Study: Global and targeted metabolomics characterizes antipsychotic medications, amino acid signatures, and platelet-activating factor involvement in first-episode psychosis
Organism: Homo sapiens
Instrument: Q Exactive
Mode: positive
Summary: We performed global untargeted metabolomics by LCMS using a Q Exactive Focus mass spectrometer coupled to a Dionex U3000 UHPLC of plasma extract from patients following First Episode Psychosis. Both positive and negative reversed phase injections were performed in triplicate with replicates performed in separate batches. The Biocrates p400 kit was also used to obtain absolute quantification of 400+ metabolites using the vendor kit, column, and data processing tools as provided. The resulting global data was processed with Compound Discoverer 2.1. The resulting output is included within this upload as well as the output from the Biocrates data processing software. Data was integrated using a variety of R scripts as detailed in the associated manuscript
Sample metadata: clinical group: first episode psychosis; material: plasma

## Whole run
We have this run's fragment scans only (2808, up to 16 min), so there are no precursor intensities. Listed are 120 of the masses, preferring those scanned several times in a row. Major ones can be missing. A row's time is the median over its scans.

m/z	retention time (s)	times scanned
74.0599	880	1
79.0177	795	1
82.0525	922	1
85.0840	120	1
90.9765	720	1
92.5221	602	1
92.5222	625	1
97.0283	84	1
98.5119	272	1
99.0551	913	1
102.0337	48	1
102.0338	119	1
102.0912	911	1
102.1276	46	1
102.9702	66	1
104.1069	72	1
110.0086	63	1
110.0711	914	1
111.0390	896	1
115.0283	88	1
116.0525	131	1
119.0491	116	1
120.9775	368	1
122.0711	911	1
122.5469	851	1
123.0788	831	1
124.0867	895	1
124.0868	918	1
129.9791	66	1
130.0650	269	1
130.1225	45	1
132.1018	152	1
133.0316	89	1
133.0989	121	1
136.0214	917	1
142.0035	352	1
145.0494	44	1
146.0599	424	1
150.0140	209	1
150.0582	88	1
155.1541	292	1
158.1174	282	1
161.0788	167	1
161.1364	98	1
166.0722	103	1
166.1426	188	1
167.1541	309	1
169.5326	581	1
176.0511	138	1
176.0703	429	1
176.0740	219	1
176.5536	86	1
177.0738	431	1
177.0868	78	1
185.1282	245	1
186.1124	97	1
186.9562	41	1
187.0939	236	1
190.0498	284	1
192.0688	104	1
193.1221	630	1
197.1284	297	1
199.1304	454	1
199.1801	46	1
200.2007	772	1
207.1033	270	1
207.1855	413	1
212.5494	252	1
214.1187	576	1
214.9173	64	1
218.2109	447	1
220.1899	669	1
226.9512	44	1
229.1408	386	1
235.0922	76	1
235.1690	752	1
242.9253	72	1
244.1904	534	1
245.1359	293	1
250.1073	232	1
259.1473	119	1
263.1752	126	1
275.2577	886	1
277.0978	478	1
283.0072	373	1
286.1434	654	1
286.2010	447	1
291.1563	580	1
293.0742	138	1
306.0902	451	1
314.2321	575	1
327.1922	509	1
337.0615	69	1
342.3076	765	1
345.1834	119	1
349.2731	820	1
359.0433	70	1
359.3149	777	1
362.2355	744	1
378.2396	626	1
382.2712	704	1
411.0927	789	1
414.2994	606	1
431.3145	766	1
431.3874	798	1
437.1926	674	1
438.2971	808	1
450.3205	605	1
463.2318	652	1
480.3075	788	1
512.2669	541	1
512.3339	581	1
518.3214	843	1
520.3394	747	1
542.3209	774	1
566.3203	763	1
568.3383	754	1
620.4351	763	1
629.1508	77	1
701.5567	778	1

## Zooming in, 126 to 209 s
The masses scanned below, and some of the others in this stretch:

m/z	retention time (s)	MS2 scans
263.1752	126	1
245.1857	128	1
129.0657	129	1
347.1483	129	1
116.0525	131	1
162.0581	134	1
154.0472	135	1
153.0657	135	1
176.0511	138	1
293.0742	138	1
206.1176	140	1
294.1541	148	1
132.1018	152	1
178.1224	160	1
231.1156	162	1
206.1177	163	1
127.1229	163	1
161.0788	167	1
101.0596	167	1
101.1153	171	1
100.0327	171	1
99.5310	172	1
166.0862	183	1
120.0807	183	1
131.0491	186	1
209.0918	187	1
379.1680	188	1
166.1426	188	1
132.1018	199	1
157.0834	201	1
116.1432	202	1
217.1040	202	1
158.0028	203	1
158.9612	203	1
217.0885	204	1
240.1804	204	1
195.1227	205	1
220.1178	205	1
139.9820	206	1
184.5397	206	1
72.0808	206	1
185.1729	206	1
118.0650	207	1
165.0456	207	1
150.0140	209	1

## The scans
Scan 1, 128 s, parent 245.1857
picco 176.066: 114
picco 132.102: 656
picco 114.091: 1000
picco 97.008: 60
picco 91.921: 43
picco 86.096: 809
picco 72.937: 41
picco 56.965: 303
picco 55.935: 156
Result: Ion C12H25N2O3+, likely [M+H]+ of C12H24N2O3; structure open. Confidence 0.94.
Assigned peaks: 132.102 C6H14NO2+; 114.091 C6H12NO+; 86.096 C5H12N+
Structure candidates for C12H24N2O3 [M+H]+, most likely first: 2-(6-aminohexanoylamino)-4-methylpentanoic acid, CC(C)CC(NC(=O)CCCCCN)C(=O)O (0.07); 6-[(2-amino-4-methylpentanoyl)amino]hexanoic acid, CC(C)CC(N)C(=O)NCCCCCC(=O)O (0.04); other (0.89)

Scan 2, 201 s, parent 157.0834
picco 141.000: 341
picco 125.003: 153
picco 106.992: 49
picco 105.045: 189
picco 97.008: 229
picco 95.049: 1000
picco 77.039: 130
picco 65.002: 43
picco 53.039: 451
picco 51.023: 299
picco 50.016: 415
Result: Tentative composition C6H14NaO3+. This spectrum alone may not be enough to confirm it.

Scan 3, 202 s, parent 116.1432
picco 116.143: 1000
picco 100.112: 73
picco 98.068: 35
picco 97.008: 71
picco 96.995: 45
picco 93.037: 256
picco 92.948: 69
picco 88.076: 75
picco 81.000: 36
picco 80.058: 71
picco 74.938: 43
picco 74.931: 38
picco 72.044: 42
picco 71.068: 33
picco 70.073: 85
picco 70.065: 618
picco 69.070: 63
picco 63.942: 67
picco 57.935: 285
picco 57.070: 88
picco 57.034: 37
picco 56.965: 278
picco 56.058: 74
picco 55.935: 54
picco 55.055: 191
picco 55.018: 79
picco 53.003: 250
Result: Losses from the precursor: C3H9N to 57.070. By mass alone: 100.112 C6H14N+, 57.070 C4H9+.

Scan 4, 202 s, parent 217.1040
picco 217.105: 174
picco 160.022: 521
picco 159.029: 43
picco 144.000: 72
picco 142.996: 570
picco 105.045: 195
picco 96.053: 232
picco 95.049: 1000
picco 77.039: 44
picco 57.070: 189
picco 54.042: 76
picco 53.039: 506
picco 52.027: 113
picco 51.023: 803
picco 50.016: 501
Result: Tentative composition C8H18NaO5+. This ion alone may not settle the call. Confidence 0.74.
Assigned peaks: 217.105 precursor; 95.049 C6H7O+; 77.039 C6H5+; 57.070 C4H9+; 53.039 C4H5+; 51.023 C4H3+; 50.016 C4H2+•

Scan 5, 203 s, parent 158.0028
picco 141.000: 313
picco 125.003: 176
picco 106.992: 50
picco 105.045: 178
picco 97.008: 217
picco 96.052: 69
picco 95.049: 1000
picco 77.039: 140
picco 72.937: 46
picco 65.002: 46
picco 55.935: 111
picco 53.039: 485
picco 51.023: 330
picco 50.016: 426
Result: Unassigned.

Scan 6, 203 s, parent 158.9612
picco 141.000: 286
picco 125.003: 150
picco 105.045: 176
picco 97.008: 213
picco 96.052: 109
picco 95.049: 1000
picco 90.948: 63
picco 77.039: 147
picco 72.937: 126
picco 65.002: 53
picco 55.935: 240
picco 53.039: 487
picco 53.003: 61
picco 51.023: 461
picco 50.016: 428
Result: Reads as iron adduct ion (FeC3H5NO3+). This scan alone may not settle the call. Confidence 0.95.

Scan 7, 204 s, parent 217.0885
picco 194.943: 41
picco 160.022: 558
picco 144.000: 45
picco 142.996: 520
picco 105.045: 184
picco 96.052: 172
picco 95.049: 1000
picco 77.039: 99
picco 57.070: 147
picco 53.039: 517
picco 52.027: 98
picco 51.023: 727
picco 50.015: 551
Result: By mass alone: 95.049 C6H7O+, 57.070 C4H9+, 53.039 C4H5+, 51.023 C4H3+.

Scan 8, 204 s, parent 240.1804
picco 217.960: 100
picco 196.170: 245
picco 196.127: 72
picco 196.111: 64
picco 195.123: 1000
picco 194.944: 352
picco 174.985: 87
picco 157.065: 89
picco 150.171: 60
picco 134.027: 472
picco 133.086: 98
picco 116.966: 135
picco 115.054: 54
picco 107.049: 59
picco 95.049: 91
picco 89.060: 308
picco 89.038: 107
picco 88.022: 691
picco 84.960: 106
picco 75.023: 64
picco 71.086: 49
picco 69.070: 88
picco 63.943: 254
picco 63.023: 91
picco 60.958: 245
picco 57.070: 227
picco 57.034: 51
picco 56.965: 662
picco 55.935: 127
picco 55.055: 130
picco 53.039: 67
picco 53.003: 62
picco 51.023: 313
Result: Tentative composition C10H26NO5+. This spectrum alone may not be enough to confirm it.

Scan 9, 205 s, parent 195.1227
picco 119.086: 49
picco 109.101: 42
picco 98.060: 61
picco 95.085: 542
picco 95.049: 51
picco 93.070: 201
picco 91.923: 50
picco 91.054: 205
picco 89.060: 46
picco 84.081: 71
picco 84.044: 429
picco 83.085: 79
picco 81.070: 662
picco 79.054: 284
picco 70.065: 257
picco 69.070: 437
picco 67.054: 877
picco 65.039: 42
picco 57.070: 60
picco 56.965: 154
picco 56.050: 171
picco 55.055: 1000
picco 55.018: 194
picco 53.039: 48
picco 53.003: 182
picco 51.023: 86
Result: By mass alone: 98.060 C5H8NO+, 84.081 C5H10N+, 84.044 C4H6NO+, 70.065 C4H8N+, 57.070 C4H9+, 56.050 C3H6N+.

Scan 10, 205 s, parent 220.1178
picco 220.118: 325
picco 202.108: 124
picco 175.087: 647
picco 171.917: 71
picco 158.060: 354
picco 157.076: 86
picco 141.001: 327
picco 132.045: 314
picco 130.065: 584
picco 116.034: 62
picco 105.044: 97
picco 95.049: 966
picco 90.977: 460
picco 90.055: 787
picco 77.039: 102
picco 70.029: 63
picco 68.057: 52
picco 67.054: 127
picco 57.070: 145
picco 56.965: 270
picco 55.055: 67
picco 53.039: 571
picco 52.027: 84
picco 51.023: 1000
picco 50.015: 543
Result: Likely pantothenic acid, CC(C)(CO)C(O)C(=O)NCCC(=O)O (C9H17NO5, [M+H]+). Confidence 0.74.
Assigned peaks: 220.118 precursor; 202.108 C9H16NO4+ (H2O lost); 132.045 C8H6NO+; 130.065 C9H8N+; 116.034 C4H6NO3+ (*C(=O)NCCC(=O)O); 95.049 C6H7O+; 90.055 C3H8NO2+; 77.039 C6H5+; 70.029 C3H4NO+; 67.054 C5H7+; 57.070 C4H9+; 55.055 C4H7+; 53.039 C4H5+; 51.023 C4H3+; 50.015 C4H2+•
Structure candidates for C9H17NO5 [M+H]+, most likely first: pantothenic acid, CC(C)(CO)C(O)C(=O)NCCC(=O)O (0.74); CC(C)(CO)C(O)C(=O)OCCC(N)=O (0.07); 3-[(2,5-dihydroxy-4-methylpentanoyl)amino]propanoic acid, CC(CO)CC(O)C(=O)NCCC(=O)O (0.04); 3-[(2,4-dihydroxy-4-methylpentanoyl)amino]propanoic acid, CC(C)(O)CC(O)C(=O)NCCC(=O)O (0.03); other (0.12)

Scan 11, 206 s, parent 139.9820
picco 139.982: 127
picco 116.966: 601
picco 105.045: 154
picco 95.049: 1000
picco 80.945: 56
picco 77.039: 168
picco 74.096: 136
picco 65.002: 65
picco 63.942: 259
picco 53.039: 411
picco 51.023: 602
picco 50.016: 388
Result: Unassigned.

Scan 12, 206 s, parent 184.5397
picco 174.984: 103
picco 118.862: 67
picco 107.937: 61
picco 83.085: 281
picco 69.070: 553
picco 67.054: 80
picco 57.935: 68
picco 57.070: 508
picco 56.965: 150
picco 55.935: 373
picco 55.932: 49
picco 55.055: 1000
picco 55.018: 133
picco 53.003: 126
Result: Unknown.

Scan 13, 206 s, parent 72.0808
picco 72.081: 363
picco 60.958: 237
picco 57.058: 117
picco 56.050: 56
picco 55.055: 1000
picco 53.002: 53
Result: Ion C4H10N+, likely [M+H]+ of C4H9N; structure open. Confidence 0.99.
Assigned peaks: 72.081 precursor; 56.050 C3H6N+ (CH4 lost); 55.055 C4H7+ (NH3 lost)
Structure candidates for C4H9N [M+H]+, most likely first: Pyrrolidine, C1CCNC1 (0.12); 2,3-dimethylaziridine, CC1NC1C (0.04); 2,2-dimethylaziridine, CC1(C)CN1 (0.04); butan-2-imine, CCC(C)=N (0.03); other (0.77)

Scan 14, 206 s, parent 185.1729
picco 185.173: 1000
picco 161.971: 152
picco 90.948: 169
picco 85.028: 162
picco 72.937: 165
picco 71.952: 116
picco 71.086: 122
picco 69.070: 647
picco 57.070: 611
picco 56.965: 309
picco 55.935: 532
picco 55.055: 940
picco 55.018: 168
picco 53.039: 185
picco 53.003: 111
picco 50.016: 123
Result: The ion is C11H22NO+. The selected precursor is its M+1 isotope peak. Confidence 0.91.

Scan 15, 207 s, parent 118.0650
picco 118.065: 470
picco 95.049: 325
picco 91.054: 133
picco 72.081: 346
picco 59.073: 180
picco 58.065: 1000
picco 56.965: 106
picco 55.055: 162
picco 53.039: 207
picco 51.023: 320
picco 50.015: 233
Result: The ion is C8H8N+.

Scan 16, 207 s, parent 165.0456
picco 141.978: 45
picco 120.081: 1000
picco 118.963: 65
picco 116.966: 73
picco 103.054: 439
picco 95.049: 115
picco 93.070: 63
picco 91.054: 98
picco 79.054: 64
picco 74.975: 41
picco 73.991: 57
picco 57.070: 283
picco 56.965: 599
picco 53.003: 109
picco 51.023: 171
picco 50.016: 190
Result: By mass alone: 103.054 C8H7+, 91.054 C7H7+, 79.054 C6H7+, 51.023 C4H3+.

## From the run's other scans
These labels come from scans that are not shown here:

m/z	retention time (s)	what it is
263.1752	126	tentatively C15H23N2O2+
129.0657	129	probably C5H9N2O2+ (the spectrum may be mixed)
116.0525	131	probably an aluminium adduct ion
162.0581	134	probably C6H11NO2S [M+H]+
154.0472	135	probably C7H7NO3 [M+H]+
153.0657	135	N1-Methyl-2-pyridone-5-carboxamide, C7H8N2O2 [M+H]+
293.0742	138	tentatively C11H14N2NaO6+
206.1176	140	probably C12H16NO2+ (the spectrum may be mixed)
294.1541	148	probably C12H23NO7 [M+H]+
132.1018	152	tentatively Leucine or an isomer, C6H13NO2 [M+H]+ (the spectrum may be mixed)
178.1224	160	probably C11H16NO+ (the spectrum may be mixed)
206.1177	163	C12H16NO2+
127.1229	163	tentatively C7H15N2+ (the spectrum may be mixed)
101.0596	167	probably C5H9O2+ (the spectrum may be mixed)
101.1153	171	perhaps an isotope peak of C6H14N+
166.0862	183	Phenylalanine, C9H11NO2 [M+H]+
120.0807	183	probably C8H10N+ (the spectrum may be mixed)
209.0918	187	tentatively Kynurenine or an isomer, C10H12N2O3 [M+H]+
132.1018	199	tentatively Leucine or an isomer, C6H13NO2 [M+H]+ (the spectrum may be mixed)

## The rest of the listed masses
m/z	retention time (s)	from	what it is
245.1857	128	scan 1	probably C12H24N2O3 [M+H]+
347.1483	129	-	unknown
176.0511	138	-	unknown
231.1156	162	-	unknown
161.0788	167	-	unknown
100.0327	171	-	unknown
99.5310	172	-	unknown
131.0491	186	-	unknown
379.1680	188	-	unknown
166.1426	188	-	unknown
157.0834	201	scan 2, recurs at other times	tentatively C6H14NaO3+ (perhaps background, or a peak's tail)
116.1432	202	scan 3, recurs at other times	unknown (perhaps background, or a peak's tail)
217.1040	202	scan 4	tentatively C8H18NaO5+
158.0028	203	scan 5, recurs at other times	unknown (perhaps background, or a peak's tail)
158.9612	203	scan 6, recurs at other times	probably an iron adduct ion (perhaps background, or a peak's tail)
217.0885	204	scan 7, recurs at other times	unknown (perhaps background, or a peak's tail)
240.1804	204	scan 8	tentatively C10H26NO5+
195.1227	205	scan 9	unknown
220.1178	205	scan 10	likely pantothenic acid, C9H17NO5 [M+H]+
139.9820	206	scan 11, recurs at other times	unknown (perhaps background, or a peak's tail)
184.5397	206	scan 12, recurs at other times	unknown (perhaps background, or a peak's tail)
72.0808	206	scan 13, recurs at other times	probably C4H9N [M+H]+ (perhaps background, or a peak's tail)
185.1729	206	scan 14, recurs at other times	perhaps an isotope peak of C11H22NO+ (perhaps background, or a peak's tail)
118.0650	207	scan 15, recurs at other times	probably C8H8N+ (perhaps background, or a peak's tail)
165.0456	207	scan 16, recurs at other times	unknown (perhaps background, or a peak's tail)
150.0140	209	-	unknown